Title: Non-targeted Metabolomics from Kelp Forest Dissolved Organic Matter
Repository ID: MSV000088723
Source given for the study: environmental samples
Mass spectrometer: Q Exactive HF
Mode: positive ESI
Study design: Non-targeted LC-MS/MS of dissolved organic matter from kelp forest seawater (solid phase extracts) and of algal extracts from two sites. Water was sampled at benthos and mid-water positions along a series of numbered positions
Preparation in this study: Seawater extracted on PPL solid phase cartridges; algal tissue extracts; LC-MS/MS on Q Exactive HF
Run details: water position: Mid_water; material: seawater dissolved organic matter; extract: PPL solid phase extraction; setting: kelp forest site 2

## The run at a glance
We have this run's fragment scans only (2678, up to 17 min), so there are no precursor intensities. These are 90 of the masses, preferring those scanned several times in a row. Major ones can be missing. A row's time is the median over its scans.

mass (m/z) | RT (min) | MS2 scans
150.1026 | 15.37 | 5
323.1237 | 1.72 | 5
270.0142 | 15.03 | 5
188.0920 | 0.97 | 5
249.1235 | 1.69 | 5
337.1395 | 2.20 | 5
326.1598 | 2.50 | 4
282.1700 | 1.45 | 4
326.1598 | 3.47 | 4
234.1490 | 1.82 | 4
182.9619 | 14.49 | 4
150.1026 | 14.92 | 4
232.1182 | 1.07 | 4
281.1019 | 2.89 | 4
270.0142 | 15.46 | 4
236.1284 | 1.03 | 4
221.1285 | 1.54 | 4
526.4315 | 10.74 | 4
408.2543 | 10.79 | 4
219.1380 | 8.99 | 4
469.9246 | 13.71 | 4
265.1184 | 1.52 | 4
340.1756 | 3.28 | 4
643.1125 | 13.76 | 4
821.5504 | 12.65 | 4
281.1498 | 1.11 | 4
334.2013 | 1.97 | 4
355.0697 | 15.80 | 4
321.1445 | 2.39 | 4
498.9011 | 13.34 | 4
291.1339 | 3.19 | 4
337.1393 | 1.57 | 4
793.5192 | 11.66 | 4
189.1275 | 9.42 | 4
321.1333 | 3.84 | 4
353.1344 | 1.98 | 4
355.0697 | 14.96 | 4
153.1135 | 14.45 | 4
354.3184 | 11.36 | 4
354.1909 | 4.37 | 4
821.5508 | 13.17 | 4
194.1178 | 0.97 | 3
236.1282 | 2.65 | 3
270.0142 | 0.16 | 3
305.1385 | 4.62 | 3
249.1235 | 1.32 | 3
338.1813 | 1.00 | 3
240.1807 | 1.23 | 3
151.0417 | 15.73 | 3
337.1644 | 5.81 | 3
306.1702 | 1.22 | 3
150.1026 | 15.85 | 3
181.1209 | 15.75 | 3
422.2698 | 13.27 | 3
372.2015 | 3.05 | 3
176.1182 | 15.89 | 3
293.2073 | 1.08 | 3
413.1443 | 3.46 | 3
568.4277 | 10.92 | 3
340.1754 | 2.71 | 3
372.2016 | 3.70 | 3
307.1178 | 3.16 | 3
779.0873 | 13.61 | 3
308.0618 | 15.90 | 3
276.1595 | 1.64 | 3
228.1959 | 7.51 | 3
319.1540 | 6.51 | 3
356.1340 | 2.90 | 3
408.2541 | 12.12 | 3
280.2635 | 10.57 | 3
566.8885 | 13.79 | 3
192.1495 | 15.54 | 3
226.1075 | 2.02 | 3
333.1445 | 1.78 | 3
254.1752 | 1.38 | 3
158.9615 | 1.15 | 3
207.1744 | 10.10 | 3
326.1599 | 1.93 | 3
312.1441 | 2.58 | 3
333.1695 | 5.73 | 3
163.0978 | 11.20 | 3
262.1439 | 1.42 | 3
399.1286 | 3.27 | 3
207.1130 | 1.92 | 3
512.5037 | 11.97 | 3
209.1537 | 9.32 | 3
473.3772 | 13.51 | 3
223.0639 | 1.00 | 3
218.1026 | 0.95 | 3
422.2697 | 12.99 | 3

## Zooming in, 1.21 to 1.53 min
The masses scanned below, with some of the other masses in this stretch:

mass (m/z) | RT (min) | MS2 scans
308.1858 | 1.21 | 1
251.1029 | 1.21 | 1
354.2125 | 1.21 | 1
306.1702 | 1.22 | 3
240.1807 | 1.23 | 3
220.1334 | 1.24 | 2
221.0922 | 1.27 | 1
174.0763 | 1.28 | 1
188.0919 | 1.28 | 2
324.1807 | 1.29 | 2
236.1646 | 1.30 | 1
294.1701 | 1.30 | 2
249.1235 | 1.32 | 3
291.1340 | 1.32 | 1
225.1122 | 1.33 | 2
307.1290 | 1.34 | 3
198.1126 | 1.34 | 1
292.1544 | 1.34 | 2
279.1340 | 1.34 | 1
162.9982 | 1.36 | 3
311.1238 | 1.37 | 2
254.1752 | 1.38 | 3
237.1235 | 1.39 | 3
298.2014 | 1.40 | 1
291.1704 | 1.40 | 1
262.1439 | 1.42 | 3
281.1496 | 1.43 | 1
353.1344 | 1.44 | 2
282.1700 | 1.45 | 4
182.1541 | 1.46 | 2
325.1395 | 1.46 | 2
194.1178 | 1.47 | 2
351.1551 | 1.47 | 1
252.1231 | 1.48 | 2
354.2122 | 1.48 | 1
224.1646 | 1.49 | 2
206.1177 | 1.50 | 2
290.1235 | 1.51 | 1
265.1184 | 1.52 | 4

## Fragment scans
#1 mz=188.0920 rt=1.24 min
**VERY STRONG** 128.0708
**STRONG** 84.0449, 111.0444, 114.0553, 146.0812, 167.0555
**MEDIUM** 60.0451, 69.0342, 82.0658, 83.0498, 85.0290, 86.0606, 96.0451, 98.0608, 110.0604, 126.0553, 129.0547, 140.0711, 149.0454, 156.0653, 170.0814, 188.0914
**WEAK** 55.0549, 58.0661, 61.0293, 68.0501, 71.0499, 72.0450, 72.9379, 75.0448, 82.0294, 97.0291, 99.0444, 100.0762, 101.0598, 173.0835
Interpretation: The ion is C8H14NO4+. (p = 1.00). Class: Organooxygen compounds.
Peak assignments:
60.0451 = C2H6NO+ (loss of C6H8O3)
68.0501 = C4H6N+ (loss of C4H8O4)
69.0342 = C4H5O+ (loss of C4H9NO3)
82.0658 = C5H8N+ (loss of C3H6O4)
83.0498 = C5H7O+ (loss of C3H7NO3)
84.0449 = C4H6NO+ (loss of C4H8O3)
85.0290 = C4H5O2+ (loss of C4H9NO2)
86.0606 = C4H8NO+ (loss of C4H6O3)
96.0451 = C5H6NO+ (loss of C3H8O3)
98.0608 = C5H8NO+ (loss of C3H6O3)
100.0762 = C5H10NO+ (loss of C3H4O3)
110.0604 = C6H8NO+ (loss of C2H6O3)
111.0444 = C6H7O2+ (loss of C2H7NO2)
114.0553 = C5H8NO2+ (loss of C3H6O2)
126.0553 = C6H8NO2+ (loss of C2H6O2)
128.0708 = C6H10NO2+ (loss of C2H4O2)
129.0547 = C6H9O3+ (loss of C2H5NO)
140.0711 = C7H10NO2+ (loss of CH4O2)
146.0812 = C6H12NO3+ (loss of C2H2O)
156.0653 = C7H10NO3+ (loss of CH4O)
170.0814 = C8H12NO3+ (loss of H2O)
188.0914 = precursor

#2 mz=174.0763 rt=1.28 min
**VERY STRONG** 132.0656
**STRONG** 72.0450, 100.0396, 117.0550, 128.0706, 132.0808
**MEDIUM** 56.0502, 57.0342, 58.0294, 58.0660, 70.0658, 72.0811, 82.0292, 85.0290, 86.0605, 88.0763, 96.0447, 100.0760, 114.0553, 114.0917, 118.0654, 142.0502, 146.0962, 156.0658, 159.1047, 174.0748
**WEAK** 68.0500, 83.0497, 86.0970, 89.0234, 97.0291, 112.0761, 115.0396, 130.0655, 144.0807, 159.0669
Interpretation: The ion is C7H12NO4+. (p = 1.00).
Peak assignments:
56.0502 = C3H6N+ (loss of C4H6O4)
57.0342 = C3H5O+ (loss of C4H7NO3)
58.0294 = C2H4NO+ (loss of C5H8O3)
58.0660 = C3H8N+ (loss of C4H4O4)
68.0500 = C4H6N+ (loss of C3H6O4)
70.0658 = C4H8N+ (loss of C3H4O4)
72.0450 = C3H6NO+ (loss of C4H6O3)
72.0811 = C4H10N+ (loss of C3H2O4)
82.0292 = C4H4NO+ (loss of C3H8O3)
85.0290 = C4H5O2+ (loss of C3H7NO2)
86.0605 = C4H8NO+ (loss of C3H4O3)
86.0970 = C5H12N+ (loss of C2O4)
88.0763 = C4H10NO+ (loss of C3H2O3)
89.0234 = C3H5O3+ (loss of C4H7NO)
96.0447 = C5H6NO+ (loss of C2H6O3)
100.0396 = C4H6NO2+ (loss of C3H6O2)
100.0760 = C5H10NO+ (loss of C2H2O3)
112.0761 = C6H10NO+ (loss of CH2O3)
114.0553 = C5H8NO2+ (loss of C2H4O2)
117.0550 = C5H9O3+ (loss of C2H3NO)
128.0706 = C6H10NO2+ (loss of CH2O2)
132.0656 = C5H10NO3+ (loss of C2H2O)
142.0502 = C6H8NO3+ (loss of CH4O)
156.0658 = C7H10NO3+ (loss of H2O)
174.0748 = precursor

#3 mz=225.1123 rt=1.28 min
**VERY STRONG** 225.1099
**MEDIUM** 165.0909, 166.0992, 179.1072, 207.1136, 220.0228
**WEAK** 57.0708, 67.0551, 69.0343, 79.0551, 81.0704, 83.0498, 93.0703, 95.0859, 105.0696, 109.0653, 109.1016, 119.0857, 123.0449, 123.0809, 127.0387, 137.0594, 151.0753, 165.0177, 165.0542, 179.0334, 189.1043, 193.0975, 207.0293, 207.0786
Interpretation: Neutral losses: CH2O2 to 179.1072, C2H4O2 to 165.0909, C5H8O4 to 93.0703, C6H10O4 to 79.0551. By mass alone: 123.0809 C8H11O+, 119.0857 C9H11+, 109.1016 C8H13+, 109.0653 C7H9O+, 95.0859 C7H11+, 93.0703 C7H9+, 83.0498 C5H7O+, 81.0704 C6H9+.

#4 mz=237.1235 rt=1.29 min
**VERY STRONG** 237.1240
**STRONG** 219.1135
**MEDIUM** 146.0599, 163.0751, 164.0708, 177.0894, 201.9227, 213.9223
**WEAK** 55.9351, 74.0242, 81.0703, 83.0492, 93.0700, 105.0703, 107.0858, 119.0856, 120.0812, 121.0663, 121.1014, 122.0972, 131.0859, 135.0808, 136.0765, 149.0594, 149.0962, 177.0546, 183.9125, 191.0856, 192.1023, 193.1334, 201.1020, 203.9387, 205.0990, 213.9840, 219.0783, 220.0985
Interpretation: The ion is C12H17N2O3+. (p = 1.00).
Peak assignments:
74.0242 = C2H4NO2+ (loss of C10H13NO)
81.0703 = C6H9+ (loss of C6H8N2O3)
83.0492 = C5H7O+ (loss of C7H10N2O2)
93.0700 = C7H9+ (loss of C5H8N2O3)
105.0703 = C8H9+ (loss of C4H8N2O3)
107.0858 = C8H11+ (loss of C4H6N2O3)
119.0856 = C9H11+ (loss of C3H6N2O3)
120.0812 = C8H10N+ (loss of C4H7NO3)
121.1014 = C9H13+ (loss of C3H4N2O3)
122.0972 = C8H12N+ (loss of C4H5NO3)
131.0859 = C10H11+ (loss of C2H6N2O3)
135.0808 = C9H11O+ (loss of C3H6N2O2)
136.0765 = C8H10NO+ (loss of C4H7NO2)
146.0599 = C9H8NO+ (loss of C3H9NO2)
149.0594 = C9H9O2+ (loss of C3H8N2O)
149.0962 = C10H13O+ (loss of C2H4N2O2)
163.0751 = C10H11O2+ (loss of C2H6N2O)
164.0708 = C9H10NO2+ (loss of C3H7NO)
177.0546 = C10H9O3+ (loss of C2H8N2)
192.1023 = C11H14NO2+ (loss of CH3NO)
193.1334 = C11H17N2O+ (loss of CO2)
201.1020 = C12H13N2O+ (loss of 2 H2O)
219.1135 = C12H15N2O2+ (loss of H2O)
237.1240 = precursor

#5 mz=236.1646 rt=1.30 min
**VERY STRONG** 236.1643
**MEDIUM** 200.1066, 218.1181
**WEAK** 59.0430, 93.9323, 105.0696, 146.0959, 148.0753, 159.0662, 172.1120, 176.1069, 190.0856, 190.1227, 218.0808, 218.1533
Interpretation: Best ion formula, uncertain: C14H22NO2+.

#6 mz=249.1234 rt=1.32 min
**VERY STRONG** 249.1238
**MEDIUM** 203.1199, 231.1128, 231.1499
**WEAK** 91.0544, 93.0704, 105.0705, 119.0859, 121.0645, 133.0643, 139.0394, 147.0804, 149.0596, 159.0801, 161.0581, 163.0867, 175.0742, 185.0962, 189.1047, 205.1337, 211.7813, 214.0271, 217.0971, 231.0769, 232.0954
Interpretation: The ion is C13H17N2O3+. (p = 1.00).
Peak assignments:
91.0544 = C7H7+ (loss of C6H10N2O3)
93.0704 = C7H9+ (loss of C6H8N2O3)
105.0705 = C8H9+ (loss of C5H8N2O3)
119.0859 = C9H11+ (loss of C4H6N2O3)
121.0645 = C8H9O+ (loss of C5H8N2O2)
133.0643 = C9H9O+ (loss of C4H8N2O2)
139.0394 = C7H7O3+ (loss of C6H10N2)
147.0804 = C10H11O+ (loss of C3H6N2O2)
149.0596 = C9H9O2+ (loss of C4H8N2O)
159.0801 = C11H11O+ (loss of C2H6N2O2)
163.0867 = C9H11N2O+ (loss of C4H6O2)
205.1337 = C12H17N2O+ (loss of CO2)
217.0971 = C12H13N2O2+ (loss of CH4O)
231.1128 = C13H15N2O2+ (loss of H2O)
249.1238 = precursor

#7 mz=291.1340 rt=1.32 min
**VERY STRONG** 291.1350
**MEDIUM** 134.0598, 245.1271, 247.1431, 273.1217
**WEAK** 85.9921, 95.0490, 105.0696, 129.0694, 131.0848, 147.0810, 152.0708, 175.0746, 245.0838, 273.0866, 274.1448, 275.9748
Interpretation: Best ion formula, uncertain: C15H19N2O4+.

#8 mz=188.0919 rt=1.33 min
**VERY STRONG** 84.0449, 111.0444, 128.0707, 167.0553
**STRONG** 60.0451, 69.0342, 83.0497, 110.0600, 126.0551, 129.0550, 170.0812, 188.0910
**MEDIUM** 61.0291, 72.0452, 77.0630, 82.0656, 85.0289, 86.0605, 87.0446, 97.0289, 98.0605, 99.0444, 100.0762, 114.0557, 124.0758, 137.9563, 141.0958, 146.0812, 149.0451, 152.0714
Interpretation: The ion is C8H14NO4+. (p = 1.00). Class: Organooxygen compounds.
Peak assignments:
60.0451 = C2H6NO+ (loss of C6H8O3)
61.0291 = C2H5O2+ (loss of C6H9NO2)
69.0342 = C4H5O+ (loss of C4H9NO3)
72.0452 = C3H6NO+ (loss of C5H8O3)
82.0656 = C5H8N+ (loss of C3H6O4)
83.0497 = C5H7O+ (loss of C3H7NO3)
84.0449 = C4H6NO+ (loss of C4H8O3)
85.0289 = C4H5O2+ (loss of C4H9NO2)
86.0605 = C4H8NO+ (loss of C4H6O3)
87.0446 = C4H7O2+ (loss of C4H7NO2)
97.0289 = C5H5O2+ (loss of C3H9NO2)
98.0605 = C5H8NO+ (loss of C3H6O3)
99.0444 = C5H7O2+ (loss of C3H7NO2)
100.0762 = C5H10NO+ (loss of C3H4O3)
110.0600 = C6H8NO+ (loss of C2H6O3)
111.0444 = C6H7O2+ (loss of C2H7NO2)
114.0557 = C5H8NO2+ (loss of C3H6O2)
124.0758 = C7H10NO+ (loss of CH2O2 + H2O)
126.0551 = C6H8NO2+ (loss of C2H6O2)
128.0707 = C6H10NO2+ (loss of C2H4O2)
129.0550 = C6H9O3+ (loss of C2H5NO)
146.0812 = C6H12NO3+ (loss of C2H2O)
152.0714 = C8H10NO2+ (loss of 2 H2O)
170.0812 = C8H12NO3+ (loss of H2O)
188.0910 = precursor

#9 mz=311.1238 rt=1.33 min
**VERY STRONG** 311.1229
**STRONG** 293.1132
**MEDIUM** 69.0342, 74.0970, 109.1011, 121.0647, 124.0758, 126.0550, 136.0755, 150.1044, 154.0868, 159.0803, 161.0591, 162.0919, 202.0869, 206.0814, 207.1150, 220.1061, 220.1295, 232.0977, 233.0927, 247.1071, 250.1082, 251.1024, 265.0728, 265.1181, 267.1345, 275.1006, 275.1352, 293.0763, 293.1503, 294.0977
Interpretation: The ion is C14H19N2O6+. (p = 0.96).
Ranked candidates for C14H18N2O6 [M+H]+:
NC(=O)CCC(NC(Cc1ccc(O)cc1)C(=O)O)C(=O)O 8%
O=C(O)CCCCN=CC=C1C=C(C(=O)O)NC(C(=O)O)C1 4%
Valine-betaxanthin, CC(C)C(N=CC=C1C=C(C(=O)O)NC(C(=O)O)C1)C(=O)O 4%
not listed 84%
Peak assignments:
69.0342 = C4H5O+
74.0970 = C4H12N+
109.1011 = C8H13+
121.0647 = C8H9O+ (loss of C6H10N2O5)
124.0758 = C7H10NO+ (loss of C7H9NO5)
126.0550 = C6H8NO2+ (loss of C8H11NO4)
136.0755 = C8H10NO+ (loss of C6H9NO5)
150.1044 = C10H14O+•
154.0868 = C8H12NO2+ (loss of C6H7NO4)
159.0803 = C11H11O+ (loss of C3H8N2O5)
162.0919 = C10H12NO+ (loss of C4H7NO5)
202.0869 = C12H12NO2+ (loss of C2H7NO4)
206.0814 = C11H12NO3+ (loss of C3H7NO3)
232.0977 = C13H14NO3+ (loss of CH5NO3)
233.0927 = C12H13N2O3+ (loss of C2H6O3)
250.1082 = C13H16NO4+ (loss of CH3NO2)
251.1024 = C12H15N2O4+ (loss of C2H4O2)
265.1181 = C13H17N2O4+ (loss of CH2O2)
267.1345 = C13H19N2O4+ (loss of CO2)
293.1132 = C14H17N2O5+ (loss of H2O)
294.0977 = C14H16NO6+ (loss of NH3)
311.1229 = precursor

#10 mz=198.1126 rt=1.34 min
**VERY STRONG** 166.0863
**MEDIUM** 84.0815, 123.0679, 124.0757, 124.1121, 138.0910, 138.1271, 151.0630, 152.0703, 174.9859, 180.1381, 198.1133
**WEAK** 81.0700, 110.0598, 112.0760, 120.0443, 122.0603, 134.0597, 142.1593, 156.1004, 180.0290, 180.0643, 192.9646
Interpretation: C10H16NO3+; most likely C10H15NO3 as [M+H]+. No structure assigned. (p = 0.94).
Peak assignments:
84.0815 = C5H10N+ (loss of C5H6O3)
120.0443 = C7H6NO+
124.0757 = C7H10NO+ (loss of C3H6O2)
124.1121 = C8H14N+ (loss of C2H2O3)
138.0910 = C8H12NO+ (loss of C2H4O2)
151.0630 = C8H9NO2+•
152.0703 = C8H10NO2+ (loss of C2H6O)
166.0863 = C9H12NO2+ (loss of CH4O)
198.1133 = precursor

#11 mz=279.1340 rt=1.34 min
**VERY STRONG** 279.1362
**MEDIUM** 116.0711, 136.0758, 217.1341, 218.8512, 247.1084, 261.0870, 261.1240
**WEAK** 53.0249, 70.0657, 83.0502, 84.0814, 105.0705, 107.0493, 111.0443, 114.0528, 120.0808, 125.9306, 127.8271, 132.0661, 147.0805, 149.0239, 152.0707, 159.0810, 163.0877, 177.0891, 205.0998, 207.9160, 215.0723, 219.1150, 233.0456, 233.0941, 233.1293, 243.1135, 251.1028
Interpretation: C14H19N2O4+; most likely C14H18N2O4 as [M+H]+. No structure assigned. (p = 0.82).
Ranked candidates for C14H18N2O4 [M+H]+:
tyrosyl-proline, NC(Cc1ccc(O)cc1)C(=O)N1CCCC1C(=O)O 18%
not listed 82%
Peak assignments:
70.0657 = C4H8N+
83.0502 = C5H7O+ (loss of C9H12N2O3)
84.0814 = C5H10N+ (loss of C9H9NO4)
105.0705 = C8H9+ (loss of C6H10N2O4)
107.0493 = C7H7O+ (loss of C7H12N2O3)
111.0443 = C6H7O2+ (loss of C8H12N2O2)
116.0711 = C5H10NO2+ (loss of C9H9NO2)
120.0808 = C8H10N+ (loss of C6H9NO4)
132.0661 = C5H10NO3+ (loss of C9H9NO)
136.0758 = C8H10NO+ (loss of C6H9NO3)
147.0805 = C10H11O+ (loss of C4H8N2O3)
149.0239 = C8H5O3+ (loss of C6H14N2O)
152.0707 = C8H10NO2+ (loss of C6H9NO2)
159.0810 = C11H11O+ (loss of C3H8N2O3)
163.0877 = C9H11N2O+ (loss of C5H8O3)
217.1341 = C13H17N2O+ (loss of CH2O3)
233.1293 = C13H17N2O2+ (loss of CH2O2)
243.1135 = C14H15N2O2+ (loss of 2 H2O)
247.1084 = C13H15N2O3+ (loss of CH4O)
251.1028 = C12H15N2O4+ (loss of C2H4)
261.1240 = C14H17N2O3+ (loss of H2O)
279.1362 = precursor

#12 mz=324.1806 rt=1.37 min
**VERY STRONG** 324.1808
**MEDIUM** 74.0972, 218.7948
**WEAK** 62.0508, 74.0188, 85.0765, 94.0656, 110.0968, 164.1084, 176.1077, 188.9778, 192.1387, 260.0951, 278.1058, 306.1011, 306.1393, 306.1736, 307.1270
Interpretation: Best ion formula, uncertain: C17H26NO5+.

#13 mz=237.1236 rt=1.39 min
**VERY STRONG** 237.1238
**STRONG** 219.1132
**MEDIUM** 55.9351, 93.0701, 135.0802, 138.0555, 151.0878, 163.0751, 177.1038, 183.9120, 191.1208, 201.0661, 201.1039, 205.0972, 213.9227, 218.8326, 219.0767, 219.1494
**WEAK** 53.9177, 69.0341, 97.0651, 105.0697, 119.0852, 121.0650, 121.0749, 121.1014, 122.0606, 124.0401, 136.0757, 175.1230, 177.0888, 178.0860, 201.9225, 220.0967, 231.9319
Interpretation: The ion is C12H17N2O3+. (p = 0.97).
Peak assignments:
69.0341 = C4H5O+ (loss of C8H12N2O2)
93.0701 = C7H9+ (loss of C5H8N2O3)
97.0651 = C6H9O+ (loss of C6H8N2O2)
105.0697 = C8H9+ (loss of C4H8N2O3)
119.0852 = C9H11+ (loss of C3H6N2O3)
121.0650 = C8H9O+ (loss of C4H8N2O2)
121.1014 = C9H13+ (loss of C3H4N2O3)
122.0606 = C7H8NO+ (loss of C5H9NO2)
124.0401 = C6H6NO2+ (loss of C6H11NO)
135.0802 = C9H11O+ (loss of C3H6N2O2)
136.0757 = C8H10NO+ (loss of C4H7NO2)
138.0555 = C7H8NO2+ (loss of C5H9NO)
151.0878 = C8H11N2O+ (loss of C4H6O2)
163.0751 = C10H11O2+ (loss of C2H6N2O)
175.1230 = C11H15N2+ (loss of CH2O3)
178.0860 = C10H12NO2+ (loss of C2H5NO)
205.0972 = C11H13N2O2+ (loss of CH4O)
219.1132 = C12H15N2O2+ (loss of H2O)
220.0967 = C12H14NO3+ (loss of NH3)
237.1238 = precursor

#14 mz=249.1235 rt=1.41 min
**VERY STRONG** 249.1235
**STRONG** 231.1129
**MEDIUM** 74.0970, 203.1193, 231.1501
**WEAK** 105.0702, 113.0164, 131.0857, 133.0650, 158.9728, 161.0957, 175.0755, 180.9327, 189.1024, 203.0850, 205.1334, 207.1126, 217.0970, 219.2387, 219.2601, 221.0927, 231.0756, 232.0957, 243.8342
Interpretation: The ion is C13H17N2O3+. (p = 1.00).
Peak assignments:
74.0970 = C4H12N+ (loss of C9H5NO3)
105.0702 = C8H9+ (loss of C5H8N2O3)
131.0857 = C10H11+ (loss of C3H6N2O3)
133.0650 = C9H9O+ (loss of C4H8N2O2)
161.0957 = C11H13O+ (loss of C2H4N2O2)
175.0755 = C11H11O2+ (loss of C2H6N2O)
189.1024 = C11H13N2O+ (loss of C2H4O2)
203.1193 = C12H15N2O+ (loss of CH2O2)
205.1334 = C12H17N2O+ (loss of CO2)
207.1126 = C11H15N2O2+ (loss of C2H2O)
217.0970 = C12H13N2O2+ (loss of CH4O)
221.0927 = C11H13N2O3+ (loss of C2H4)
231.1129 = C13H15N2O2+ (loss of H2O)
249.1235 = precursor

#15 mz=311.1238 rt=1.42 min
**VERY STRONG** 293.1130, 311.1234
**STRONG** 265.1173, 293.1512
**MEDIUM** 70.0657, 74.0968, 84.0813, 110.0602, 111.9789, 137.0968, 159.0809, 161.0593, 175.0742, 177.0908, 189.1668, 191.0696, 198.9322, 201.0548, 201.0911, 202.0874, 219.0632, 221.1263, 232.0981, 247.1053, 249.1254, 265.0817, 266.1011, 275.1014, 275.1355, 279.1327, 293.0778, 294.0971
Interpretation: Best ion formula, uncertain: C14H19N2O6+. (p = 0.81).
Peak assignments:
70.0657 = C4H8N+
74.0968 = C4H12N+
84.0813 = C5H10N+
110.0602 = C6H8NO+
111.9789 = C4O4+•
137.0968 = C9H13O+ (loss of C5H6N2O5)
159.0809 = C11H11O+ (loss of C3H8N2O5)
161.0593 = C10H9O2+ (loss of C4H10N2O4)
177.0908 = C11H13O2+ (loss of C3H6N2O4)
201.0548 = C12H9O3+
201.0911 = C13H13O2+ (loss of CH6N2O4)
202.0874 = C12H12NO2+ (loss of C2H7NO4)
232.0981 = C13H14NO3+ (loss of CH5NO3)
265.0817 = C12H13N2O5+ (loss of C2H6O)
293.1130 = C14H17N2O5+ (loss of H2O)
294.0971 = C14H16NO6+ (loss of NH3)
311.1234 = precursor

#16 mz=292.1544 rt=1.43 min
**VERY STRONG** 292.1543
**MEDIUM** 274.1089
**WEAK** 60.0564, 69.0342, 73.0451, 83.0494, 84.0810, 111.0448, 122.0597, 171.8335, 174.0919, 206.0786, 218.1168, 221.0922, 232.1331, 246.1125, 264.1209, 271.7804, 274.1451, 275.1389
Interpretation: C16H22NO4+; most likely C16H21NO4 as [M+H]+. No structure assigned.

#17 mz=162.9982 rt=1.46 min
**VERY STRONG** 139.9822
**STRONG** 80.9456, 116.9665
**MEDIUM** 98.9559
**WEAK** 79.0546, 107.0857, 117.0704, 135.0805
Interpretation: Likely inorganic or metal-containing ion. (p = 0.80)

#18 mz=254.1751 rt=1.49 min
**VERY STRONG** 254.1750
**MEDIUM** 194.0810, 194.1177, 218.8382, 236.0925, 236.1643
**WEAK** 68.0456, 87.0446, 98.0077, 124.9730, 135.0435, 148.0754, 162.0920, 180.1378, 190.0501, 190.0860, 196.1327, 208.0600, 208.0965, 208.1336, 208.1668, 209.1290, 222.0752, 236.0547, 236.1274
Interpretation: Best ion formula, uncertain: C14H24NO3+.

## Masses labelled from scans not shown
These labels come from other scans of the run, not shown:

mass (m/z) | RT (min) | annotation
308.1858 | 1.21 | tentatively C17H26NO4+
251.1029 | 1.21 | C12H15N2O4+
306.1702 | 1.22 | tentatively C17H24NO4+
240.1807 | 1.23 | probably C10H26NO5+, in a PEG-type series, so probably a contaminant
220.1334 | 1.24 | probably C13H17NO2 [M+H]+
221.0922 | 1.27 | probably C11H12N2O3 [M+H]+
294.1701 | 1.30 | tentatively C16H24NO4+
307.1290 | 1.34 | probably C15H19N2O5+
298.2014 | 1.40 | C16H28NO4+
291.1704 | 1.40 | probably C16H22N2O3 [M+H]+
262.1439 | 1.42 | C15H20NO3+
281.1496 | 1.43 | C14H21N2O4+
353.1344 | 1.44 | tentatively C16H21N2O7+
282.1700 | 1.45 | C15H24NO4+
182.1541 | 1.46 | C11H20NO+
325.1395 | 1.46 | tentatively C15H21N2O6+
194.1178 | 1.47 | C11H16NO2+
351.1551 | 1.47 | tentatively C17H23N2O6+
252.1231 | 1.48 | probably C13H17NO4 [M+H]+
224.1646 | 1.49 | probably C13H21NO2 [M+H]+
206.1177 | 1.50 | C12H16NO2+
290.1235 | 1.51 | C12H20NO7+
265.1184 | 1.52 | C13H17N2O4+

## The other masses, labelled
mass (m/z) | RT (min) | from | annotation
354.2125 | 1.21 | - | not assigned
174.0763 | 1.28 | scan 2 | C7H12NO4+
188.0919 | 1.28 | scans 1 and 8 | C8H14NO4+
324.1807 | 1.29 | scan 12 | tentatively C17H26NO5+
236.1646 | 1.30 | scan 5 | tentatively C14H22NO2+
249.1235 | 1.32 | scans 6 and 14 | C13H17N2O3+
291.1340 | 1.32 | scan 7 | tentatively C15H19N2O4+
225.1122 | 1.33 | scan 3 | not assigned
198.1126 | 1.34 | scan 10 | probably C10H15NO3 [M+H]+
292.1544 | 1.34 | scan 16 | probably C16H21NO4 [M+H]+
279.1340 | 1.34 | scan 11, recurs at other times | probably C14H18N2O4 [M+H]+ (perhaps background, or a peak's tail)
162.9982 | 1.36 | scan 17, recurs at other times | probably an inorganic or metal-containing ion (perhaps background, or a peak's tail)
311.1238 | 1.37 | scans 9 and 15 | C14H19N2O6+
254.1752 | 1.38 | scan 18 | tentatively C14H24NO3+
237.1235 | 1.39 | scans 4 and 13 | C12H17N2O3+
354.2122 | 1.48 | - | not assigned